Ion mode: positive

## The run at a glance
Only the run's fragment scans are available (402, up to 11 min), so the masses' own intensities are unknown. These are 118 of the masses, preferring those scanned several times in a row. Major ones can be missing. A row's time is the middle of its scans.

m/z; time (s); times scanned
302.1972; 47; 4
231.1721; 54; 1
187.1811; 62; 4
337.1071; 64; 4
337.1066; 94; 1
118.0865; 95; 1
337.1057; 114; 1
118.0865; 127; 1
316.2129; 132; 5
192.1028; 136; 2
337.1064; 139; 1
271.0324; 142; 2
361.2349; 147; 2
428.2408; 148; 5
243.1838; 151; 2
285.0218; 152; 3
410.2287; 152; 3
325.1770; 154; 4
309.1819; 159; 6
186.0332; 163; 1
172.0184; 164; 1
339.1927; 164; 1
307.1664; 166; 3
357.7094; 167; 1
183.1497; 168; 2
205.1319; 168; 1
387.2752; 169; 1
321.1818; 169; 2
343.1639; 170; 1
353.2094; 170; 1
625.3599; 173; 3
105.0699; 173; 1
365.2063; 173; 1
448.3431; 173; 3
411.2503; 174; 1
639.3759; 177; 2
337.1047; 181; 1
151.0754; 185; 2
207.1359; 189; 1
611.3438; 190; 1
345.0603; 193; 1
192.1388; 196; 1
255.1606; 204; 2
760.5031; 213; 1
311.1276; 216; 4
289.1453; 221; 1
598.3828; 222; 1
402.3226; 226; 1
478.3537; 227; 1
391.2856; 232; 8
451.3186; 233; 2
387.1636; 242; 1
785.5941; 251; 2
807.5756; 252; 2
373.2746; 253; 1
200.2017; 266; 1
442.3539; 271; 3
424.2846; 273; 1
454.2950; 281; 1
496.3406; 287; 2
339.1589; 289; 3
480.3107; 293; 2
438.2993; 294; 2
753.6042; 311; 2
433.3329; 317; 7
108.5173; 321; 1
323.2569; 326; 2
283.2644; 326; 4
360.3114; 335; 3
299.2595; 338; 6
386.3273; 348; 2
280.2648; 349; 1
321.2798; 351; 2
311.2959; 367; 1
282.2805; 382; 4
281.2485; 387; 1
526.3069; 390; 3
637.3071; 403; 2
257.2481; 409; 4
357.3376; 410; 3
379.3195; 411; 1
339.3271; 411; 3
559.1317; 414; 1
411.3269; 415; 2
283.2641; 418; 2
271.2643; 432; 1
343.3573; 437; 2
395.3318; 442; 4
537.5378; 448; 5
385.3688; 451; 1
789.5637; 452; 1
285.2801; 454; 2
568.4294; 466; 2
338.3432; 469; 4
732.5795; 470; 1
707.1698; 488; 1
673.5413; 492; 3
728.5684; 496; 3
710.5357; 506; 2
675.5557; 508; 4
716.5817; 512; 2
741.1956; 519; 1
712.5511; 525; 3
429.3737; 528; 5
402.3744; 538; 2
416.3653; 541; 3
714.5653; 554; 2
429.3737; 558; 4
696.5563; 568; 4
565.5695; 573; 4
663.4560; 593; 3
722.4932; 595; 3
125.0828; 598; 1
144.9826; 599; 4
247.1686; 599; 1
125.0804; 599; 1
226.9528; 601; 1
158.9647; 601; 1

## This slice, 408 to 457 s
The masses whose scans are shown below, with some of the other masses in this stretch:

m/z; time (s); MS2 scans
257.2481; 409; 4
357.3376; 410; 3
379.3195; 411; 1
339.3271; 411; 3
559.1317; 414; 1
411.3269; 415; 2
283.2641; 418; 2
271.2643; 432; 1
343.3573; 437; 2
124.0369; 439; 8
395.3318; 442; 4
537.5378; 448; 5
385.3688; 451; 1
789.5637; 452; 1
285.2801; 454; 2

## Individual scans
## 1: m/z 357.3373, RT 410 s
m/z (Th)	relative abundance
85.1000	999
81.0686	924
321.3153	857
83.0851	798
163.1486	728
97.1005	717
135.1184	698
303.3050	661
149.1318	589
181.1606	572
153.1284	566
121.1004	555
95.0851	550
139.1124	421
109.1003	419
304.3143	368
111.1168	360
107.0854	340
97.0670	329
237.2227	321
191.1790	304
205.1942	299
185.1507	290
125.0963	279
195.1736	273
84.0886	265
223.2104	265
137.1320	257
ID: C22H45O3+; most likely C22H44O3 as [M+H]+. No structure assigned. Confidence 0.96. Class: Fatty Acyls.
Candidates for C22H44O3 [M+H]+, with the chance of each: 22-hydroxydocosanoate, O=C(O)CCCCCCCCCCCCCCCCCCCCCO (0.31); 9-hydroxydocosanoic acid, CCCCCCCCCCCCCC(O)CCCCCCCC(=O)O (0.03); not listed (0.66)
Peak formulas, by exact mass: 83.0851 = C6H11+; 85.1000 = C6H13+; 95.0851 = C7H11+; 97.1005 = C7H13+; 107.0854 = C8H11+; 109.1003 = C8H13+; 111.1168 = C8H15+; 121.1004 = C9H13+; 125.0963 = C8H13O+; 137.1320 = C10H17+; 139.1124 = C9H15O+; 149.1318 = C11H17+; 163.1486 = C12H19+; 191.1790 = C14H23+; 195.1736 = C13H23O+; 303.3050 = C22H39+ loss of 3 H2O; 321.3153 = C22H41O+ loss of 2 H2O

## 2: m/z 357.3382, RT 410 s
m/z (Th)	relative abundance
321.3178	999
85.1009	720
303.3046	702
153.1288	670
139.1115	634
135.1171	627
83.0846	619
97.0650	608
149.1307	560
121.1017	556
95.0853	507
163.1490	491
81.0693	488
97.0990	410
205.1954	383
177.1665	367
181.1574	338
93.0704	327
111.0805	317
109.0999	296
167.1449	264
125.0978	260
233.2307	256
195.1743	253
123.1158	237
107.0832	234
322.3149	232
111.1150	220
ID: C22H45O3+; most likely C22H44O3 as [M+H]+. No structure assigned. Confidence 0.96. Class: Fatty Acyls.
Peak formulas, by exact mass: 81.0693 = C6H9+; 83.0846 = C6H11+; 85.1009 = C6H13+; 93.0704 = C7H9+; 95.0853 = C7H11+; 97.0650 = C6H9O+; 111.0805 = C7H11O+; 121.1017 = C9H13+; 123.1158 = C9H15+; 135.1171 = C10H15+; 139.1115 = C9H15O+; 163.1490 = C12H19+; 181.1574 = C12H21O+; 195.1743 = C13H23O+; 303.3046 = C22H39+ loss of 3 H2O

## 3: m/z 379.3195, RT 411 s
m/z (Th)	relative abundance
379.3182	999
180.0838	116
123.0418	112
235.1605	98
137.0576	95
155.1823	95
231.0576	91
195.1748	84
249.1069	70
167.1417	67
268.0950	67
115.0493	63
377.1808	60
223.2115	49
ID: Appears at about the same time as scan 1, and together they fit one molecule, C22H44O3, as [M+H]+ there and [M+Na]+ here. That would make the ion C22H44NaO3+.

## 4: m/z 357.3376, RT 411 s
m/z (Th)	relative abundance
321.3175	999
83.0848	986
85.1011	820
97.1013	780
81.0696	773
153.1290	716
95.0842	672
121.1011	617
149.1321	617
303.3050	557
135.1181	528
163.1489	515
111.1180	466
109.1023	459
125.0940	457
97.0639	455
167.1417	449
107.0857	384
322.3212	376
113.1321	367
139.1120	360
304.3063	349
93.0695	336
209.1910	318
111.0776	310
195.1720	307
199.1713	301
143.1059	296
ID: C22H45O3+; most likely C22H44O3 as [M+H]+. No structure assigned. Confidence 0.97. Class: Fatty Acyls.
Candidates for C22H44O3 [M+H]+, with the chance of each: 22-hydroxydocosanoate, O=C(O)CCCCCCCCCCCCCCCCCCCCCO (0.31); 9-hydroxydocosanoic acid, CCCCCCCCCCCCCC(O)CCCCCCCC(=O)O (0.03); not listed (0.66)
Peak formulas, by exact mass: 81.0696 = C6H9+; 83.0848 = C6H11+; 85.1011 = C6H13+; 93.0695 = C7H9+; 97.0639 = C6H9O+; 97.1013 = C7H13+; 107.0857 = C8H11+; 113.1321 = C8H17+; 121.1011 = C9H13+; 139.1120 = C9H15O+; 143.1059 = C8H15O2+; 149.1321 = C11H17+; 163.1489 = C12H19+; 167.1417 = C11H19O+; 303.3050 = C22H39+ loss of 3 H2O

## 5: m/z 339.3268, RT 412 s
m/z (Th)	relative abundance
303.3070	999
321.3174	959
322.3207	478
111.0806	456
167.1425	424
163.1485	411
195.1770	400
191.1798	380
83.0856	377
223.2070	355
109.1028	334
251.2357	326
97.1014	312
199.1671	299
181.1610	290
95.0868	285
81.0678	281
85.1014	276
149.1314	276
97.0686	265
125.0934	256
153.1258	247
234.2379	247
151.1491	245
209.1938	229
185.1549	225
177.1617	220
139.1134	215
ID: The ion is C22H43O2+. A better scan would help confirm this.

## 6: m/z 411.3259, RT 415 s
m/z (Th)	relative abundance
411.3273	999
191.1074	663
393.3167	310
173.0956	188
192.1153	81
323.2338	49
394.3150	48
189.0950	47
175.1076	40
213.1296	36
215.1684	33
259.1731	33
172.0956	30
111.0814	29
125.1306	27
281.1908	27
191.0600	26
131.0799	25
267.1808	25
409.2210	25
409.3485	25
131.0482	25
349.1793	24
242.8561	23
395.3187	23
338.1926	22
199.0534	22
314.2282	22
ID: The ion is C28H43O2+. Confidence 0.99.
Candidates, with the chance of each: Ergosterol peroxide, CC(C)C(C)C=CC(C)C1CCC2C1(C)CCC1C23C=CC2(CC(O)CCC12C)OO3 as [M+H-H2O]+ (0.19); 3beta,5alpha-dihydroxyergosta-7,22-dien-6-one, CC(C)C(C)C=CC(C)C1CCC2C3=CC(=O)C4(O)CC(O)CCC4(C)C3CCC21C as [M+H-H2O]+ (0.08); cyathisterone, CC(C)C(C)C=CC(C)C1CCC2C3=CC(=O)C4CC(=O)CCC4(C)C3CCC21C as [M+H]+ (0.06); (6alpha,22E)-6-Hydroxy-4,7,22-ergostatrien-3-one, CC(C)C(C)C=CC(C)C1CCC2C3=CC(O)C4=CC(=O)CCC4(C)C3CCC21C as [M+H]+ (0.05); not listed (0.62)
Peak formulas, by exact mass: 111.0814 = C7H11O+; 173.0956 = C12H13O+; 191.1074 = C12H15O2+; 192.1153 = C12H16O2+•; 281.1908 = C20H25O+; 393.3167 = C28H41O+ loss of H2O; 411.3273 = C28H43O2+ precursor

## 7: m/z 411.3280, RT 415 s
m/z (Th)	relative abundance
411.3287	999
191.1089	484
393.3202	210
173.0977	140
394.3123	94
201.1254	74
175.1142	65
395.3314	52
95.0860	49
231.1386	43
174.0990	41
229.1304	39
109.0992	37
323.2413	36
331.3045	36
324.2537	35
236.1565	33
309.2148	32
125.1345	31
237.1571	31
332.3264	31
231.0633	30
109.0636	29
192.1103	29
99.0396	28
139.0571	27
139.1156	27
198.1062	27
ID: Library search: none. Tentative formulas, best first: C25H47O2S+, score 0.12. By mass alone: 95.0860 C7H11+.

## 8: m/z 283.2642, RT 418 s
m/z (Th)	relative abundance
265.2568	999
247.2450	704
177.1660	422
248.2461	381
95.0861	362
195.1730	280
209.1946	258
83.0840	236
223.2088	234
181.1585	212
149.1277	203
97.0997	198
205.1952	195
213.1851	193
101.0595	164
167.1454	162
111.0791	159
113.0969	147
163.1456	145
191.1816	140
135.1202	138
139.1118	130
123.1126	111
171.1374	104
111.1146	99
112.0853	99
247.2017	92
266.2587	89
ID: The ion is C18H35O2+.

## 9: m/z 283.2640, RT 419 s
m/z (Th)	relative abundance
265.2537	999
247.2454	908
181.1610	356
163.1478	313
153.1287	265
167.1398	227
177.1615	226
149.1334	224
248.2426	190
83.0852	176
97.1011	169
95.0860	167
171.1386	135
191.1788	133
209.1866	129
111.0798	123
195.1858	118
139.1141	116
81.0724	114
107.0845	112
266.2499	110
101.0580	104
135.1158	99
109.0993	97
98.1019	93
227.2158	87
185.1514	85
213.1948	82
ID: Probably FA 18:1, C18H34O2, as [M+H]+.

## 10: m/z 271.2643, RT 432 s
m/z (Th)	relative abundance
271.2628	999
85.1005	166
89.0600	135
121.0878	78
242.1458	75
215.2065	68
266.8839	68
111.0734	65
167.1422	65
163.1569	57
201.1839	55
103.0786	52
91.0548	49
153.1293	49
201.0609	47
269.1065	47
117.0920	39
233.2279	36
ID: Tentative composition C17H35O2+.

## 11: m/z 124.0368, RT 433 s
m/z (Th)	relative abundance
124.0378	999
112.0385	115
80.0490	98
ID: Tentative composition C4H7NNaO2+. A better scan would help confirm this.

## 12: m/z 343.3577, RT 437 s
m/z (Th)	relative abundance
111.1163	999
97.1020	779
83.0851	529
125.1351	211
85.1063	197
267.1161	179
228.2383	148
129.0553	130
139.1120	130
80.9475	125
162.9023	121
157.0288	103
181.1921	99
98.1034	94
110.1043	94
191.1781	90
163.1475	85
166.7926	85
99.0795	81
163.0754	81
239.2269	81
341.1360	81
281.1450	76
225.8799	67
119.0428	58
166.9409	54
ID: C22H47O2+; most likely C22H46O2 as [M+H]+. No structure assigned. Confidence 0.90. Class: Fatty Acyls. A better scan would help confirm this.
Peak formulas, by exact mass: 83.0851 = C6H11+; 97.1020 = C7H13+; 99.0795 = C6H11O+; 111.1163 = C8H15+

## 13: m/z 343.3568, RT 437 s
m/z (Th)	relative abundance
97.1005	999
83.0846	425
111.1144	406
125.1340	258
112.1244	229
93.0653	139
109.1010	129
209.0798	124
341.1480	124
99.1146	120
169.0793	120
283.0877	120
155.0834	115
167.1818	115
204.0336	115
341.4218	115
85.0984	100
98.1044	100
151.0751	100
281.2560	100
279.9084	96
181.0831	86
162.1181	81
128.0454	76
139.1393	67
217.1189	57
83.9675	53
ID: The ion is C22H47O2+. A better scan would help confirm this. Much of the strong signal is not assigned to this ion.

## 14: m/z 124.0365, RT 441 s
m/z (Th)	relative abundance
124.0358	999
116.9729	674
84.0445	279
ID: Tentative composition C4H7NNaO2+. A better scan would help confirm this.

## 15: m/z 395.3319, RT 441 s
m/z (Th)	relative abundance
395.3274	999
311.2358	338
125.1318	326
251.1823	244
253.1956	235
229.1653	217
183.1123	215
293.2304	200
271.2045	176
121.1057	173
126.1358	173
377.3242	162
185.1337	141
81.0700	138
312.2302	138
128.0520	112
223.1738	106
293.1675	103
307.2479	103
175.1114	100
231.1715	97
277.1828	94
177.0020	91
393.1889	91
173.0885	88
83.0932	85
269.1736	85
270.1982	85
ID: Tentative composition C28H43O+.

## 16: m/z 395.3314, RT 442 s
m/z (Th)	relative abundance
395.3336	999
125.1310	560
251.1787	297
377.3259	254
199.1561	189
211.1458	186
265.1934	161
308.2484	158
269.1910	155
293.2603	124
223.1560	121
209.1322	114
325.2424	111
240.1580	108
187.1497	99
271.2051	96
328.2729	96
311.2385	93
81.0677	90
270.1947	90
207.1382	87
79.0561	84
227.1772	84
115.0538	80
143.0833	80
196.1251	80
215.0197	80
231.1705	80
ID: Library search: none. No confident formula. By mass alone: 115.0538 C9H7+.

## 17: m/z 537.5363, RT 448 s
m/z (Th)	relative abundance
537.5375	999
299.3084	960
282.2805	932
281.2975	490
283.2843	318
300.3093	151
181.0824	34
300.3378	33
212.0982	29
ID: The ion is C34H69N2O2+. A better scan would help confirm this.

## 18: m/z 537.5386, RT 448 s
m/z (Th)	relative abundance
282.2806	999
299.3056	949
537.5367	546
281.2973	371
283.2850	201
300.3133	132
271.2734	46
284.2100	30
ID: Tentatively N-[2-(hexadecanoylamino)ethyl]hexadecanamide, CCCCCCCCCCCCCCCC(=O)NCCNC(=O)CCCCCCCCCCCCCCC or a related isomer (C34H68N2O2, [M+H]+). Confidence 0.65. Class: Fatty Acyls.
Peak formulas, by exact mass: 271.2734 = C16H35N2O+; 282.2806 = C18H36NO+; 299.3056 = C18H39N2O+; 537.5367 = C34H69N2O2+ precursor

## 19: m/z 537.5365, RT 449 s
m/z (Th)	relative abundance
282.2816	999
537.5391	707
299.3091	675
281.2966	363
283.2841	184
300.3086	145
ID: The ion is C34H69N2O2+. A better scan would help confirm this.

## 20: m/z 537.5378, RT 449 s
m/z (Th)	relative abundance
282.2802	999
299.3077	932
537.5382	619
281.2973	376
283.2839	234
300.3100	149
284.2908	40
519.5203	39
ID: The ion is C34H69N2O2+. A better scan would help confirm this.

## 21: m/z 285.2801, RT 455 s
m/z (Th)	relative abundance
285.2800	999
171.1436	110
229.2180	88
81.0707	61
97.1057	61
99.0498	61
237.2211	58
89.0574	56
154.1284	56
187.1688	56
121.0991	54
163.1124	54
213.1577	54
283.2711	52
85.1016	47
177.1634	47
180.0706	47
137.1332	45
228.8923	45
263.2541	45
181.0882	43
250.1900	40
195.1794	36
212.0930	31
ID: The ion is C18H37O2+. A better scan would help confirm this.

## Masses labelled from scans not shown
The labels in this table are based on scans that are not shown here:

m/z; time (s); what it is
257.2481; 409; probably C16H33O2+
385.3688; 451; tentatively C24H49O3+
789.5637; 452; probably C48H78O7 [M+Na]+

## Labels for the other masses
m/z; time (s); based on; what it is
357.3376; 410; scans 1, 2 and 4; probably C22H44O3 [M+H]+
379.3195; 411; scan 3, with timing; probably [M+Na]+ of the molecule that gives 357.3376 (C22H44O3)
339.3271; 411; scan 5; probably C22H43O2+
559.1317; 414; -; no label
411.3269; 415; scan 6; C28H43O2+
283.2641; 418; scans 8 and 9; likely FA 18:1, C18H34O2 [M+H]+
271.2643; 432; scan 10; tentatively C17H35O2+
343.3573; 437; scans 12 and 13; probably C22H46O2 [M+H]+
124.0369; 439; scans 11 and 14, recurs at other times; tentatively C4H7NNaO2+ (perhaps background, or a peak's tail)
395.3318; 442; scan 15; tentatively C28H43O+
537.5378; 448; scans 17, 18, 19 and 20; tentatively N-[2-(hexadecanoylamino)ethyl]hexadecanamide or an isomer, C34H68N2O2 [M+H]+, usually a lab contaminant
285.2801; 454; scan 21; probably C18H37O2+

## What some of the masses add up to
- At 410 s, 2 masses probably come from one molecule, C22H44O3: 357.3376 [M+H]+ and 379.3195 [M+Na]+.